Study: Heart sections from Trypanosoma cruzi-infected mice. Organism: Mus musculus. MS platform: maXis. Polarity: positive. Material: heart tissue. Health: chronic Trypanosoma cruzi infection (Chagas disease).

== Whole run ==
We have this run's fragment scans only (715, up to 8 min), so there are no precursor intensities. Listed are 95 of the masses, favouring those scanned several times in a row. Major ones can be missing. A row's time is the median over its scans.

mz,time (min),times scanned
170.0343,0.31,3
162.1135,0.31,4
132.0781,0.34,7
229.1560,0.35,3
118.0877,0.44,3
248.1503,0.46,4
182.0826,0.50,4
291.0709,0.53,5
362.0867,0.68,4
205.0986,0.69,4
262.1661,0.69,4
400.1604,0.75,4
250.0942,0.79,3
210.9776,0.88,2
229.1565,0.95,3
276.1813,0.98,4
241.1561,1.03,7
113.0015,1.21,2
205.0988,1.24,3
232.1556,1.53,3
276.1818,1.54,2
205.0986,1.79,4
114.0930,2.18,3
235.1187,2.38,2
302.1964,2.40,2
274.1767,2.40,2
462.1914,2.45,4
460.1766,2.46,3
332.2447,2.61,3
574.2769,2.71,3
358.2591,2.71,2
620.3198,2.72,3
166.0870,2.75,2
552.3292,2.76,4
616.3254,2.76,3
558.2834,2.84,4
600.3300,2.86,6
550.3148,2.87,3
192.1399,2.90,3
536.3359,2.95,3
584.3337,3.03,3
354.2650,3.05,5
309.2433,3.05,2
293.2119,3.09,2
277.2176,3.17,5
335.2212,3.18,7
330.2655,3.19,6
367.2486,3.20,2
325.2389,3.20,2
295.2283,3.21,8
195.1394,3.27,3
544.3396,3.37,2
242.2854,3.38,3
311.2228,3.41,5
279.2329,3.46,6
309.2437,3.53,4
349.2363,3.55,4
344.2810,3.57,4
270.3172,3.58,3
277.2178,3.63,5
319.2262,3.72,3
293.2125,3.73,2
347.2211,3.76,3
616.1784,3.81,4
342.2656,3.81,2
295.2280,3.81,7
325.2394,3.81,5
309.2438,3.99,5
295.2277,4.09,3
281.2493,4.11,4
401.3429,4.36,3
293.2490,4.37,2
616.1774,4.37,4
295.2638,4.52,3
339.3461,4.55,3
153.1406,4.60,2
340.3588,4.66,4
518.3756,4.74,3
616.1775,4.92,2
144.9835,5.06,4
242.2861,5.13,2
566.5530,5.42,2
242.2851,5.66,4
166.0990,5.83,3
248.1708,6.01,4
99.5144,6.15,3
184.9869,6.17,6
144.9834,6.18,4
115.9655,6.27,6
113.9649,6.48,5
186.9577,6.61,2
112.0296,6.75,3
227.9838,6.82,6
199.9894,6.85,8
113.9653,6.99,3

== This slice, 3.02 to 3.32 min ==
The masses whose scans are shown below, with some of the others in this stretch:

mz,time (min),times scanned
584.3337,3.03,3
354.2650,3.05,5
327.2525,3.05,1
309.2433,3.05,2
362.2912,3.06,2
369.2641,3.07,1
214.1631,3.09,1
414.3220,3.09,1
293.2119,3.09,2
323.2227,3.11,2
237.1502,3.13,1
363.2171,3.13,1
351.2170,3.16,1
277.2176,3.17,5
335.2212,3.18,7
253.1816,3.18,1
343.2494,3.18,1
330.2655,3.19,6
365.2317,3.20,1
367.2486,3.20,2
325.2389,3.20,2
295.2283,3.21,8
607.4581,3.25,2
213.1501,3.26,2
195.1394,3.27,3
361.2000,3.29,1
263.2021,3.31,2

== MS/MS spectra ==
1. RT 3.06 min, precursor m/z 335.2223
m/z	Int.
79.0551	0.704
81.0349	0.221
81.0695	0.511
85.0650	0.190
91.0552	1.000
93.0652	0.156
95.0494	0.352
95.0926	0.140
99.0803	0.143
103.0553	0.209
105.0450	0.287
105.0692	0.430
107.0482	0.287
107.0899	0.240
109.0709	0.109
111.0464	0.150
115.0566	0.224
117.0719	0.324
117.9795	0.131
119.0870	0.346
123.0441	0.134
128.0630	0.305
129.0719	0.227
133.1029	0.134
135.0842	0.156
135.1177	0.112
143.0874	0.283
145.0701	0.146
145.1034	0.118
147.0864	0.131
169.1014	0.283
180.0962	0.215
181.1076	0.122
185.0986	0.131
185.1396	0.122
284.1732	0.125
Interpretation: Ion formula C20H31O4+; adduct and structure open. Estimated probability 1.00.
Peak formulas, by exact mass: 79.0551 C6H7+; 81.0349 C5H5O+; 81.0695 C6H9+; 85.0650 C5H9O+; 91.0552 C7H7+; 95.0494 C6H7O+; 99.0803 C6H11O+; 103.0553 C8H7+; 105.0692 C8H9+; 111.0464 C6H7O2+; 115.0566 C9H7+; 117.0719 C9H9+; 119.0870 C9H11+; 123.0441 C7H7O2+; 129.0719 C10H9+; 133.1029 C10H13+; 135.1177 C10H15+; 143.0874 C11H11+ (loss of C9H20O4); 145.1034 C11H13+ (loss of C9H18O4); 169.1014 C13H13+
Ranked candidates for C20H32O5 [M+H-H2O]+: 15-keto Prostaglandin E1, CCCCCC(=O)C=CC1C(O)CC(=O)C1CCCCCCC(=O)O 0.18; something else 0.82

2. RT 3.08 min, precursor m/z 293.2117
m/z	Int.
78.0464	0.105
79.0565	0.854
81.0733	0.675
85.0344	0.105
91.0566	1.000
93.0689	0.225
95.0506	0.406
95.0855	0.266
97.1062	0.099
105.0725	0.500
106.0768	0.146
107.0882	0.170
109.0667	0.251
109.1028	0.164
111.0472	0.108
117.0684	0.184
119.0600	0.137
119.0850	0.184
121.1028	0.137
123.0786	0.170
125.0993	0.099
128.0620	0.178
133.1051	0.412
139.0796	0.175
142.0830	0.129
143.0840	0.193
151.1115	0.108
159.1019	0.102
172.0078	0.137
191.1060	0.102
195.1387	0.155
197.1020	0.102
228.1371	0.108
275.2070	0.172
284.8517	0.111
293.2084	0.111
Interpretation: Ion formula C18H29O3+; adduct and structure open. Estimated probability 0.92.
Peak formulas, by exact mass: 79.0565 C6H7+; 91.0566 C7H7+; 95.0506 C6H7O+ (loss of C12H22O2); 95.0855 C7H11+ (loss of C11H18O3); 105.0725 C8H9+ (loss of C10H20O3); 107.0882 C8H11+ (loss of C10H18O3); 109.0667 C7H9O+ (loss of C11H20O2); 109.1028 C8H13+ (loss of C10H16O3); 119.0850 C9H11+ (loss of C9H18O3); 121.1028 C9H13+ (loss of C9H16O3); 151.1115 C10H15O+ (loss of C8H14O2); 159.1019 C8H15O3+ (loss of C10H14); 195.1387 C12H19O2+ (loss of C6H10O)

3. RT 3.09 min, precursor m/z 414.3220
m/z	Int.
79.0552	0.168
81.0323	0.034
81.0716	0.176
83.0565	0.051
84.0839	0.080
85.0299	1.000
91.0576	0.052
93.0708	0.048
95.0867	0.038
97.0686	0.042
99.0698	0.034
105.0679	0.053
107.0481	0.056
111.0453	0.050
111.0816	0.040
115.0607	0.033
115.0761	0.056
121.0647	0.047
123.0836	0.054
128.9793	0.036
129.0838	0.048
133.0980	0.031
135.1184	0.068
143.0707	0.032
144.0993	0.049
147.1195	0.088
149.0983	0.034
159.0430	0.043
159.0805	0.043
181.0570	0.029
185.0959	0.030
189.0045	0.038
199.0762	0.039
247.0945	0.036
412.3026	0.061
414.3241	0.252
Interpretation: Tentative composition C23H44NO5+. Estimated probability 0.55.
Peak formulas, by exact mass: 79.0552 C6H7+; 81.0716 C6H9+; 85.0299 C4H5O2+; 93.0708 C7H9+; 111.0453 C6H7O2+; 111.0816 C7H11O+; 115.0761 C6H11O2+; 121.0647 C8H9O+; 123.0836 C8H11O+; 135.1184 C10H15+; 147.1195 C11H15+; 159.0805 C11H11O+; 414.3241 precursor

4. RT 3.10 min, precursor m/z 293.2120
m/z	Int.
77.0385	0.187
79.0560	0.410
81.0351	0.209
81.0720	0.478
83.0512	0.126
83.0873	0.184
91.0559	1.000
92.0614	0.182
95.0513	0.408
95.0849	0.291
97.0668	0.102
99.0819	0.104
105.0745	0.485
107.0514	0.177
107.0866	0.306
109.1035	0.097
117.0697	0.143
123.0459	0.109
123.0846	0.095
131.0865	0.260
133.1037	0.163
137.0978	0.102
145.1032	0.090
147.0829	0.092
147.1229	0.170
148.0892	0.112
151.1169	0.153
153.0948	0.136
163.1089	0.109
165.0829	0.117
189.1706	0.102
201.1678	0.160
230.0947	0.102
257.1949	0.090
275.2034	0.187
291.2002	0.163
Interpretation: Ion formula C18H29O3+; adduct and structure open. Estimated probability 0.96.
Peak formulas, by exact mass: 77.0385 C6H5+; 79.0560 C6H7+; 81.0351 C5H5O+; 81.0720 C6H9+; 83.0512 C5H7O+; 83.0873 C6H11+; 91.0559 C7H7+; 95.0513 C6H7O+ (loss of C12H22O2); 95.0849 C7H11+ (loss of C11H18O3); 97.0668 C6H9O+ (loss of C12H20O2); 99.0819 C6H11O+ (loss of C12H18O2); 107.0514 C7H7O+ (loss of C11H22O2); 107.0866 C8H11+ (loss of C10H18O3); 109.1035 C8H13+ (loss of C10H16O3); 117.0697 C9H9+ (loss of C9H20O3); 123.0459 C7H7O2+ (loss of C11H22O); 131.0865 C10H11+ (loss of C8H18O3); 133.1037 C10H13+ (loss of C8H16O3); 137.0978 C9H13O+ (loss of C9H16O2); 145.1032 C11H13+ (loss of C7H16O3); 147.0829 C10H11O+ (loss of C8H18O2); 201.1678 C15H21+ (loss of C3H8O3); 257.1949 C18H25O+ (loss of 2 H2O); 275.2034 C18H27O2+ (loss of H2O)

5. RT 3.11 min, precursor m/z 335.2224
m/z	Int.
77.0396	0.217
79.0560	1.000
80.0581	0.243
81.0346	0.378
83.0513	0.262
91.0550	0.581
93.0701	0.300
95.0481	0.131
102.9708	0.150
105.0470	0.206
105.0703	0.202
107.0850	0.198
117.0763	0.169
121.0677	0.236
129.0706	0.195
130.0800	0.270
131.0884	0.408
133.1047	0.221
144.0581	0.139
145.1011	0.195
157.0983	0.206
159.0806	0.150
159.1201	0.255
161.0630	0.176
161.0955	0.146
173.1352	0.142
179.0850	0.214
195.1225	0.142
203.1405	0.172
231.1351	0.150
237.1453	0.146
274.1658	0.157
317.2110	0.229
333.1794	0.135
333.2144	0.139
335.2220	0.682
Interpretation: Ion formula C20H31O4+; adduct and structure open. Estimated probability 1.00.
Peak formulas, by exact mass: 77.0396 C6H5+; 79.0560 C6H7+; 81.0346 C5H5O+; 83.0513 C5H7O+; 91.0550 C7H7+; 93.0701 C7H9+; 105.0703 C8H9+; 107.0850 C8H11+; 121.0677 C8H9O+; 129.0706 C10H9+; 131.0884 C10H11+; 145.1011 C11H13+ (loss of C9H18O4); 159.0806 C11H11O+ (loss of C9H20O3); 159.1201 C12H15+ (loss of C8H16O4); 161.0630 C10H9O2+ (loss of C10H22O2); 173.1352 C13H17+ (loss of C7H14O4); 317.2110 C20H29O3+ (loss of H2O); 335.2220 precursor

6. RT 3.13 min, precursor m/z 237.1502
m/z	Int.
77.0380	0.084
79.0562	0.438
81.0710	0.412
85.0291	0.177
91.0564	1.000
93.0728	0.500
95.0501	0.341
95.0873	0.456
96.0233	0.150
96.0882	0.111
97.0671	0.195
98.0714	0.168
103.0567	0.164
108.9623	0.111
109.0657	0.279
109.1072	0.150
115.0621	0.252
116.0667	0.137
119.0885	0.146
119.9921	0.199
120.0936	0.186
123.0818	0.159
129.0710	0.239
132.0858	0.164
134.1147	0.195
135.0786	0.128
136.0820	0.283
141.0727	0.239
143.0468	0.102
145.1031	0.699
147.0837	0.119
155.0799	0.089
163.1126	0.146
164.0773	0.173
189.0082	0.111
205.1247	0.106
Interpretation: Tentative composition C14H21O3+. A better scan would help confirm this. Estimated probability 0.78.
Peak formulas, by exact mass: 77.0380 C6H5+ (loss of C8H16O3); 79.0562 C6H7+ (loss of C8H14O3); 81.0710 C6H9+ (loss of C8H12O3); 85.0291 C4H5O2+ (loss of C10H16O); 91.0564 C7H7+ (loss of C7H14O3); 95.0501 C6H7O+ (loss of C8H14O2); 95.0873 C7H11+ (loss of C7H10O3); 97.0671 C6H9O+ (loss of C8H12O2); 103.0567 C8H7+ (loss of C6H14O3); 109.0657 C7H9O+ (loss of C7H12O2); 119.0885 C9H11+ (loss of C5H10O3); 123.0818 C8H11O+ (loss of C6H10O2); 129.0710 C10H9+; 141.0727 C11H9+; 145.1031 C11H13+ (loss of C3H8O3); 147.0837 C10H11O+ (loss of C4H10O2); 163.1126 C11H15O+ (loss of C3H6O2); 205.1247 C13H17O2+ (loss of CH4O)

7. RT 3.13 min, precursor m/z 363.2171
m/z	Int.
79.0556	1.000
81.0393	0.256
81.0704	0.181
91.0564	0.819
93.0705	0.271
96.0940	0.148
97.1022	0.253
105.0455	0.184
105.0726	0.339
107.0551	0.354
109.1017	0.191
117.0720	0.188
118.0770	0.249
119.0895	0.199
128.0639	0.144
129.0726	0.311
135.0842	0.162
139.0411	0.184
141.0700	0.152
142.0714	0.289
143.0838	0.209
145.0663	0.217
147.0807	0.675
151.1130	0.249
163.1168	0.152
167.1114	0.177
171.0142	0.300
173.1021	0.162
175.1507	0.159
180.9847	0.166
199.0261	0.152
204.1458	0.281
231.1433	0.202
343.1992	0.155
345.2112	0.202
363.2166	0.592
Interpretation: Tentative composition C21H31O5+. Estimated probability 0.88.
Peak formulas, by exact mass: 79.0556 C6H7+; 81.0704 C6H9+; 91.0564 C7H7+; 93.0705 C7H9+; 97.1022 C7H13+; 105.0726 C8H9+; 109.1017 C8H13+; 117.0720 C9H9+; 129.0726 C10H9+; 139.0411 C7H7O3+; 141.0700 C11H9+; 145.0663 C10H9O+; 147.0807 C10H11O+; 151.1130 C10H15O+; 175.1507 C13H19+ (loss of C8H12O5); 345.2112 C21H29O4+ (loss of H2O); 363.2166 precursor

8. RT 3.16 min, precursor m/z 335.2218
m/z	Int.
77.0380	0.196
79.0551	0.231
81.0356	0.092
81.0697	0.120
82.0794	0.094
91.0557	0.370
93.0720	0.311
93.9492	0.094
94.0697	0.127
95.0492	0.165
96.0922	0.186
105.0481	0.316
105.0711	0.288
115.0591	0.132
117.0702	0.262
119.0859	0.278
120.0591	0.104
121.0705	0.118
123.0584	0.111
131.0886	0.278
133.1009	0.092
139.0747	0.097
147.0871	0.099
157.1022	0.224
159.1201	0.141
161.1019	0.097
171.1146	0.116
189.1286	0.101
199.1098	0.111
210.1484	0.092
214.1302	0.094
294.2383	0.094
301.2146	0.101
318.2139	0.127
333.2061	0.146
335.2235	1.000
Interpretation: Likely formula C18H32O4 ([M+Na]+, ion C18H32NaO4+). This ion alone may not settle the call. Estimated probability 0.92.
Peak formulas, by exact mass: 79.0551 C6H7+; 81.0356 C5H5O+; 91.0557 C7H7+; 93.0720 C7H9+; 105.0711 C8H9+; 131.0886 C10H11+; 139.0747 C6H12NaO2+ (loss of C12H20O2); 159.1201 C12H15+; 189.1286 C11H18NaO+ (loss of C7H14O3); 335.2235 precursor

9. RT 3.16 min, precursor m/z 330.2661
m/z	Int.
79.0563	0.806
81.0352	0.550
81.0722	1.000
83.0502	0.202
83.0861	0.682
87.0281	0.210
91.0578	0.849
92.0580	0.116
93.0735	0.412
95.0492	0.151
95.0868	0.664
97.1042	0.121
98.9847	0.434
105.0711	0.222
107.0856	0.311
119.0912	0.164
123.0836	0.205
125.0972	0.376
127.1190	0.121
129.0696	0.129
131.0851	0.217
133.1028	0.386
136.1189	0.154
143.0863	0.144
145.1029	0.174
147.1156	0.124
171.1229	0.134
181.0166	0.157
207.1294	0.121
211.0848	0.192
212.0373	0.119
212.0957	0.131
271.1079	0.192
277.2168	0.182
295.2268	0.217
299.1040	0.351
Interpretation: Elutes with scan 8, and together they fit one molecule, C18H32O4, as [M+Na]+ there and [M+NH4]+ here. That would make the ion C18H36NO4+.
Peak formulas, by exact mass: 79.0563 C6H7+; 81.0352 C5H5O+; 81.0722 C6H9+; 83.0502 C5H7O+; 83.0861 C6H11+; 95.0492 C6H7O+; 95.0868 C7H11+; 105.0711 C8H9+; 107.0856 C8H11+; 123.0836 C8H11O+; 125.0972 C8H13O+; 129.0696 C10H9+; 131.0851 C10H11+; 133.1028 C10H13+; 143.0863 C11H11+; 145.1029 C11H13+; 277.2168 C18H29O2+ (loss of 2 H2O + NH3); 295.2268 C18H31O3+ (loss of H2O + NH3)

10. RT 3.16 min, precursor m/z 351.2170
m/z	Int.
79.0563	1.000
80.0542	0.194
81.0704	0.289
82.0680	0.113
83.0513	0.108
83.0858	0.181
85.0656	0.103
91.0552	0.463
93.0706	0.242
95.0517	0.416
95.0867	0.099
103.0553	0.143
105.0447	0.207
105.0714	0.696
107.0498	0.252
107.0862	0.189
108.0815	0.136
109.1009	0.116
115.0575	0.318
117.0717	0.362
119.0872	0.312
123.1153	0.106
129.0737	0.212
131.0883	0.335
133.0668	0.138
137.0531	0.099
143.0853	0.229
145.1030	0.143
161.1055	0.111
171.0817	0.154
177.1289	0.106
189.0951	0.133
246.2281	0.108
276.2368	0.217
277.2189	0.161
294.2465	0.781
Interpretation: Likely formula C20H30O5 ([M+H]+, ion C20H31O5+). Estimated probability 0.85.
Peak formulas, by exact mass: 79.0563 C6H7+; 81.0704 C6H9+; 83.0513 C5H7O+; 83.0858 C6H11+; 85.0656 C5H9O+; 91.0552 C7H7+; 93.0706 C7H9+; 95.0517 C6H7O+; 95.0867 C7H11+; 103.0553 C8H7+; 105.0714 C8H9+; 107.0498 C7H7O+; 107.0862 C8H11+; 109.1009 C8H13+; 117.0717 C9H9+; 119.0872 C9H11+; 131.0883 C10H11+; 133.0668 C9H9O+; 143.0853 C11H11+; 145.1030 C11H13+; 171.0817 C12H11O+; 177.1289 C12H17O+ (loss of C8H14O4); 189.0951 C12H13O2+ (loss of C8H18O3); 277.2189 C18H29O2+ (loss of C2H2O3)

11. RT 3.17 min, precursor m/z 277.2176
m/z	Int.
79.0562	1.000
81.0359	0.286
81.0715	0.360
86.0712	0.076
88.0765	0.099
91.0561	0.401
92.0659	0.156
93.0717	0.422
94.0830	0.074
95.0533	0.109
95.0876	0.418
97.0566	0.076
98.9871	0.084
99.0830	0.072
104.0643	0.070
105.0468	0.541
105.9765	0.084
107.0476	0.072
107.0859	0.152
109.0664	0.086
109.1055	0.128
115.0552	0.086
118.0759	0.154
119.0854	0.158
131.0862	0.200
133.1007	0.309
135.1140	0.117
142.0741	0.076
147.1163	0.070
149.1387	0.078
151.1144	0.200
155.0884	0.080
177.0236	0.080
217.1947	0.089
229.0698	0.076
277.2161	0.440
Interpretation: Ion formula C18H29O2+; adduct and structure open. Estimated probability 1.00.
Peak formulas, by exact mass: 79.0562 C6H7+ (loss of C12H22O2); 81.0359 C5H5O+ (loss of C13H24O); 81.0715 C6H9+ (loss of C12H20O2); 91.0561 C7H7+ (loss of C11H22O2); 93.0717 C7H9+ (loss of C11H20O2); 95.0876 C7H11+ (loss of C11H18O2); 99.0830 C6H11O+ (loss of C12H18O); 107.0859 C8H11+ (loss of C10H18O2); 109.0664 C7H9O+ (loss of C11H20O); 115.0552 C9H7+; 119.0854 C9H11+ (loss of C9H18O2); 131.0862 C10H11+ (loss of C8H18O2); 133.1007 C10H13+ (loss of C8H16O2); 151.1144 C10H15O+ (loss of C8H14O); 217.1947 C16H25+ (loss of C2H4O2); 277.2161 precursor

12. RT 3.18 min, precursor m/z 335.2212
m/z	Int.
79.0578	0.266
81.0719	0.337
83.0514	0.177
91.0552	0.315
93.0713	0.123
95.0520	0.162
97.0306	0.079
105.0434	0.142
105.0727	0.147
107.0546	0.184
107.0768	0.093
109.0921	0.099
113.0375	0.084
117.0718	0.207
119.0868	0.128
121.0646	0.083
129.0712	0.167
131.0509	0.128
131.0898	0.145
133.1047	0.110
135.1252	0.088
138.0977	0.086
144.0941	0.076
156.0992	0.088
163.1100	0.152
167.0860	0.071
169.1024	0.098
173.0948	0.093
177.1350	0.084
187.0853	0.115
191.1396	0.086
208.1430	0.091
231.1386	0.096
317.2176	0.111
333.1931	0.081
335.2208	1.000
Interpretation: Likely formula C18H32O4 ([M+Na]+, ion C18H32NaO4+). This ion alone may not settle the call. Estimated probability 0.92.
Peak formulas, by exact mass: 81.0719 C6H9+; 83.0514 C5H7O+; 91.0552 C7H7+; 93.0713 C7H9+; 95.0520 C6H7O+; 97.0306 C5H5O2+; 105.0727 C8H9+; 117.0718 C9H9+; 119.0868 C9H11+; 129.0712 C10H9+; 131.0509 C9H7O+; 163.1100 C9H16NaO+ (loss of C9H16O3); 173.0948 C10H14NaO+ (loss of C8H18O3); 335.2208 precursor

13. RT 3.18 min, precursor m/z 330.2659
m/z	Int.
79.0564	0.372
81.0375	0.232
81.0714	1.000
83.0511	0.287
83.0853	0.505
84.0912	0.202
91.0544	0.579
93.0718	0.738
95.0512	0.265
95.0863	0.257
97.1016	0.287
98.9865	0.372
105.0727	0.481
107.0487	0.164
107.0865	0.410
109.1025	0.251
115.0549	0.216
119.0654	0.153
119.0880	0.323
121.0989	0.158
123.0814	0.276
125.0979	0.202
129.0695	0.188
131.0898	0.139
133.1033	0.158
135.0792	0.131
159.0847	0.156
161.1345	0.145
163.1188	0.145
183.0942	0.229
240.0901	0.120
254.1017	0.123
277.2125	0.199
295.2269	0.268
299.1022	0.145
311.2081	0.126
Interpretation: Appears at about the same time as scan 8, and together they fit one molecule, C18H32O4, as [M+Na]+ there and [M+NH4]+ here. That would make the ion C18H36NO4+.
Peak formulas, by exact mass: 79.0564 C6H7+; 81.0714 C6H9+; 83.0511 C5H7O+; 83.0853 C6H11+; 91.0544 C7H7+; 93.0718 C7H9+; 95.0512 C6H7O+; 95.0863 C7H11+; 97.1016 C7H13+; 105.0727 C8H9+; 107.0487 C7H7O+; 107.0865 C8H11+; 109.1025 C8H13+; 115.0549 C9H7+; 119.0880 C9H11+; 123.0814 C8H11O+; 125.0979 C8H13O+; 129.0695 C10H9+; 133.1033 C10H13+; 161.1345 C12H17+; 295.2269 C18H31O3+ (loss of H2O + NH3)

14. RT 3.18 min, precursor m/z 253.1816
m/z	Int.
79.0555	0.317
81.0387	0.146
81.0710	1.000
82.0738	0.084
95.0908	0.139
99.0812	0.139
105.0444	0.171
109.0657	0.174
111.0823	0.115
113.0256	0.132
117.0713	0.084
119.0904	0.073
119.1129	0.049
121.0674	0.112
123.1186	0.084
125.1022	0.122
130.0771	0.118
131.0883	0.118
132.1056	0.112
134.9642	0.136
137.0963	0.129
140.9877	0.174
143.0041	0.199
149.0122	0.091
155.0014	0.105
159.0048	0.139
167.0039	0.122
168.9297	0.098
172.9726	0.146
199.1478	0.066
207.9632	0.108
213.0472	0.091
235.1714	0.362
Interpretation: Tentative composition C15H25O3+. Estimated probability 0.79.
Peak formulas, by exact mass: 79.0555 C6H7+ (loss of C9H18O3); 81.0710 C6H9+ (loss of C9H16O3); 99.0812 C6H11O+ (loss of C9H14O2); 109.0657 C7H9O+ (loss of C8H16O2); 111.0823 C7H11O+ (loss of C8H14O2); 113.0256 C5H5O3+ (loss of C10H20); 117.0713 C9H9+; 121.0674 C8H9O+ (loss of C7H16O2); 123.1186 C9H15+ (loss of C6H10O3); 131.0883 C10H11+; 137.0963 C9H13O+ (loss of C6H12O2); 199.1478 C15H19+ (loss of 3 H2O); 235.1714 C15H23O2+ (loss of H2O)

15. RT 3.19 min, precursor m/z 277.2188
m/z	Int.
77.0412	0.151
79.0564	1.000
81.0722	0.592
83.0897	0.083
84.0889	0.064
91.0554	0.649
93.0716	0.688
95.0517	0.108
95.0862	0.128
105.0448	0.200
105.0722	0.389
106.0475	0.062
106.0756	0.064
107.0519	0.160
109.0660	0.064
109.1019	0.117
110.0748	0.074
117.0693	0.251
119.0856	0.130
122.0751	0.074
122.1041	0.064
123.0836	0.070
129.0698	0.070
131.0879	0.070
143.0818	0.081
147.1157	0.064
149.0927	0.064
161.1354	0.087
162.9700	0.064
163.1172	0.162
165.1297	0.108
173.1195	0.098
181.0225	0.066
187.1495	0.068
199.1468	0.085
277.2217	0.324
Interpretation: Ion formula C18H29O2+; adduct and structure open. Estimated probability 1.00.
Peak formulas, by exact mass: 77.0412 C6H5+; 79.0564 C6H7+ (loss of C12H22O2); 81.0722 C6H9+ (loss of C12H20O2); 91.0554 C7H7+ (loss of C11H22O2); 93.0716 C7H9+ (loss of C11H20O2); 95.0517 C6H7O+ (loss of C12H22O); 95.0862 C7H11+ (loss of C11H18O2); 105.0722 C8H9+ (loss of C10H20O2); 107.0519 C7H7O+ (loss of C11H22O); 109.0660 C7H9O+ (loss of C11H20O); 109.1019 C8H13+ (loss of C10H16O2); 117.0693 C9H9+ (loss of C9H20O2); 119.0856 C9H11+ (loss of C9H18O2); 123.0836 C8H11O+ (loss of C10H18O); 129.0698 C10H9+; 131.0879 C10H11+ (loss of C8H18O2); 161.1354 C12H17+ (loss of C6H12O2); 165.1297 C11H17O+ (loss of C7H12O); 187.1495 C14H19+ (loss of C4H10O2); 277.2217 precursor

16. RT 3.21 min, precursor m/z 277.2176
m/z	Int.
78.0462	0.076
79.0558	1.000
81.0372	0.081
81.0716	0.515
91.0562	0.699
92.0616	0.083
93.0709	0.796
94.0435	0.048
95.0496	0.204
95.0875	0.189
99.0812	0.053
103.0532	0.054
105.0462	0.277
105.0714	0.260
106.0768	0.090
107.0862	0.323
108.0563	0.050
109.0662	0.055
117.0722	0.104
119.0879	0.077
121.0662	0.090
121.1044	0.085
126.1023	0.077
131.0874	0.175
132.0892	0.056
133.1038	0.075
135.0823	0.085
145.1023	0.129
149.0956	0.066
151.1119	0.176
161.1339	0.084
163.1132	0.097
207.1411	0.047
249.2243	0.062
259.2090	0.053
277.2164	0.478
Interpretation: Ion formula C18H29O2+; adduct and structure open. Estimated probability 1.00.
Peak formulas, by exact mass: 79.0558 C6H7+ (loss of C12H22O2); 81.0716 C6H9+ (loss of C12H20O2); 91.0562 C7H7+ (loss of C11H22O2); 93.0709 C7H9+ (loss of C11H20O2); 95.0496 C6H7O+ (loss of C12H22O); 95.0875 C7H11+ (loss of C11H18O2); 99.0812 C6H11O+ (loss of C12H18O); 105.0714 C8H9+ (loss of C10H20O2); 107.0862 C8H11+ (loss of C10H18O2); 109.0662 C7H9O+ (loss of C11H20O); 117.0722 C9H9+ (loss of C9H20O2); 119.0879 C9H11+ (loss of C9H18O2); 121.0662 C8H9O+ (loss of C10H20O); 131.0874 C10H11+ (loss of C8H18O2); 133.1038 C10H13+ (loss of C8H16O2); 135.0823 C9H11O+ (loss of C9H18O); 145.1023 C11H13+ (loss of C7H16O2); 151.1119 C10H15O+ (loss of C8H14O); 161.1339 C12H17+ (loss of C6H12O2); 163.1132 C11H15O+ (loss of C7H14O); 207.1411 C13H19O2+ (loss of C5H10); 249.2243 C17H29O+ (loss of CO); 259.2090 C18H27O+ (loss of H2O); 277.2164 precursor

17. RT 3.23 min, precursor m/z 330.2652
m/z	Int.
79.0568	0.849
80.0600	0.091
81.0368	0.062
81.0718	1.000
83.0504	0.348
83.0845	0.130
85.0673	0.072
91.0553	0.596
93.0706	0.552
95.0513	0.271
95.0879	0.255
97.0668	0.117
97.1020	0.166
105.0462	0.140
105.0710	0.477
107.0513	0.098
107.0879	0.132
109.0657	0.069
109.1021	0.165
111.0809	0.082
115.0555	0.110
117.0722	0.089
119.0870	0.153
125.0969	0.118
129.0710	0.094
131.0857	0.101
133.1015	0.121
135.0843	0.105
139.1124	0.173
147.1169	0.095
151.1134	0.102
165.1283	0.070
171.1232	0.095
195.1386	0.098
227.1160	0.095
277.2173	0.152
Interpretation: Comes out with scan 8, and the two masses fit one molecule, C18H32O4, as [M+Na]+ there and [M+NH4]+ here. The ion is then C18H36NO4+.
Peak formulas, by exact mass: 79.0568 C6H7+; 81.0718 C6H9+; 83.0504 C5H7O+; 83.0845 C6H11+; 85.0673 C5H9O+; 91.0553 C7H7+; 93.0706 C7H9+; 95.0513 C6H7O+; 95.0879 C7H11+; 97.0668 C6H9O+; 97.1020 C7H13+; 105.0710 C8H9+; 107.0513 C7H7O+; 107.0879 C8H11+; 109.0657 C7H9O+; 109.1021 C8H13+; 111.0809 C7H11O+; 115.0555 C9H7+; 117.0722 C9H9+; 119.0870 C9H11+; 125.0969 C8H13O+; 129.0710 C10H9+; 131.0857 C10H11+; 133.1015 C10H13+; 139.1124 C9H15O+ (loss of C9H21NO3); 147.1169 C11H15+; 151.1134 C10H15O+; 165.1283 C11H17O+; 277.2173 C18H29O2+ (loss of 2 H2O + NH3)

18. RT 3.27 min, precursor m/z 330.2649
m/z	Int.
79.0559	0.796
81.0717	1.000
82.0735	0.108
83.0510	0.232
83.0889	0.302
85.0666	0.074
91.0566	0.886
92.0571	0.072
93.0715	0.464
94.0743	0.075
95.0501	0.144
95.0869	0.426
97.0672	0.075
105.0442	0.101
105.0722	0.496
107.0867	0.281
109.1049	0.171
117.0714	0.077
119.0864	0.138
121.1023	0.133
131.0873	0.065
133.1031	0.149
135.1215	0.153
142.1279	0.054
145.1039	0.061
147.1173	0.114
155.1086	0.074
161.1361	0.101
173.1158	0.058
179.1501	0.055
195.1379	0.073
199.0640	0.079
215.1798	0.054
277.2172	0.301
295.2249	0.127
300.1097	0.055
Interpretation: Elutes with scan 8, and together they fit one molecule, C18H32O4, as [M+Na]+ there and [M+NH4]+ here. So this ion is probably C18H36NO4+.
Peak formulas, by exact mass: 79.0559 C6H7+; 81.0717 C6H9+; 83.0510 C5H7O+; 85.0666 C5H9O+; 91.0566 C7H7+; 93.0715 C7H9+; 95.0501 C6H7O+; 95.0869 C7H11+; 97.0672 C6H9O+; 105.0722 C8H9+; 107.0867 C8H11+; 117.0714 C9H9+; 119.0864 C9H11+; 121.1023 C9H13+; 131.0873 C10H11+; 133.1031 C10H13+; 145.1039 C11H13+; 147.1173 C11H15+; 155.1086 C9H15O2+ (loss of C9H21NO2); 215.1798 C16H23+; 277.2172 C18H29O2+ (loss of 2 H2O + NH3)

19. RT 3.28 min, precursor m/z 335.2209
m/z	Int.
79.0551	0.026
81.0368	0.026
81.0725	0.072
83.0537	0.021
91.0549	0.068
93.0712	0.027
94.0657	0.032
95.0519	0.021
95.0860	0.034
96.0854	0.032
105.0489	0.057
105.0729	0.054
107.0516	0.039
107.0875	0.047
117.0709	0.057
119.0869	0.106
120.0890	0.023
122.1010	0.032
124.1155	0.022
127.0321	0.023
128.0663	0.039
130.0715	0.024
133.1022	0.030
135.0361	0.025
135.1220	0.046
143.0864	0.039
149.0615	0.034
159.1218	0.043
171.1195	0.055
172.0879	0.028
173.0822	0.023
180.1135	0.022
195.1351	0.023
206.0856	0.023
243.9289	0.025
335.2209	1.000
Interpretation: Likely formula C18H32O4 ([M+Na]+, ion C18H32NaO4+). This ion alone may not settle the call. Estimated probability 0.92.
Peak formulas, by exact mass: 79.0551 C6H7+; 81.0725 C6H9+; 91.0549 C7H7+; 93.0712 C7H9+; 95.0519 C6H7O+; 95.0860 C7H11+; 105.0729 C8H9+; 107.0516 C7H7O+; 107.0875 C8H11+; 117.0709 C9H9+; 119.0869 C9H11+; 133.1022 C10H13+; 149.0615 C9H9O2+; 171.1195 C13H15+; 335.2209 precursor

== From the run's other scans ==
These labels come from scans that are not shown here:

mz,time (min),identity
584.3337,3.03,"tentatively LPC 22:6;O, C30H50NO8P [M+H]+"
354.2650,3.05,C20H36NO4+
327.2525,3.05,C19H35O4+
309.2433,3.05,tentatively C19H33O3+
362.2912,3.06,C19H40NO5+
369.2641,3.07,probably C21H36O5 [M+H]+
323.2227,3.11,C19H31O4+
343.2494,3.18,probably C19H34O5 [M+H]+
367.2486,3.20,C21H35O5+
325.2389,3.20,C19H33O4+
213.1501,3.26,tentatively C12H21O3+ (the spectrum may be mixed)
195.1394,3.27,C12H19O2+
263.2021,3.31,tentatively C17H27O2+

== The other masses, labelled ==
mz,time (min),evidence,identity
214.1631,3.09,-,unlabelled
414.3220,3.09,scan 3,tentatively C23H44NO5+
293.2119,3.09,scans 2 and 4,C18H29O3+
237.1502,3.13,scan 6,tentatively C14H21O3+
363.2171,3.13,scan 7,tentatively C21H31O5+
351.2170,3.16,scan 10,probably C20H30O5 [M+H]+
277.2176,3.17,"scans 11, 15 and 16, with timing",probably [M+H-2H2O]+ of the molecule that gives 330.2655 (C18H32O4)
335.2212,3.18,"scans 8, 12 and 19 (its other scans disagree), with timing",probably [M+Na]+ of the molecule that gives 330.2655 (C18H32O4)
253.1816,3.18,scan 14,tentatively C15H25O3+
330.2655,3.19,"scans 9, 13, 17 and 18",probably C18H32O4 [M+NH4]+
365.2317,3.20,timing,probably [M+Na]+ of the molecule that gives 343.2494 (C19H34O5)
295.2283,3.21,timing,probably [M+H-H2O]+ of the molecule that gives 330.2655 (C18H32O4)
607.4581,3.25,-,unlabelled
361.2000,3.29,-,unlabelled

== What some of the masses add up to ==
- At 3.18 min, 2 masses probably come from one molecule, C19H34O5: 343.2494 [M+H]+ and 365.2317 [M+Na]+.
- At 3.19 min, 4 masses probably come from one molecule, C18H32O4: 330.2655 [M+NH4]+, 335.2212 [M+Na]+, 295.2283 [M+H-H2O]+ and 277.2176 [M+H-2H2O]+.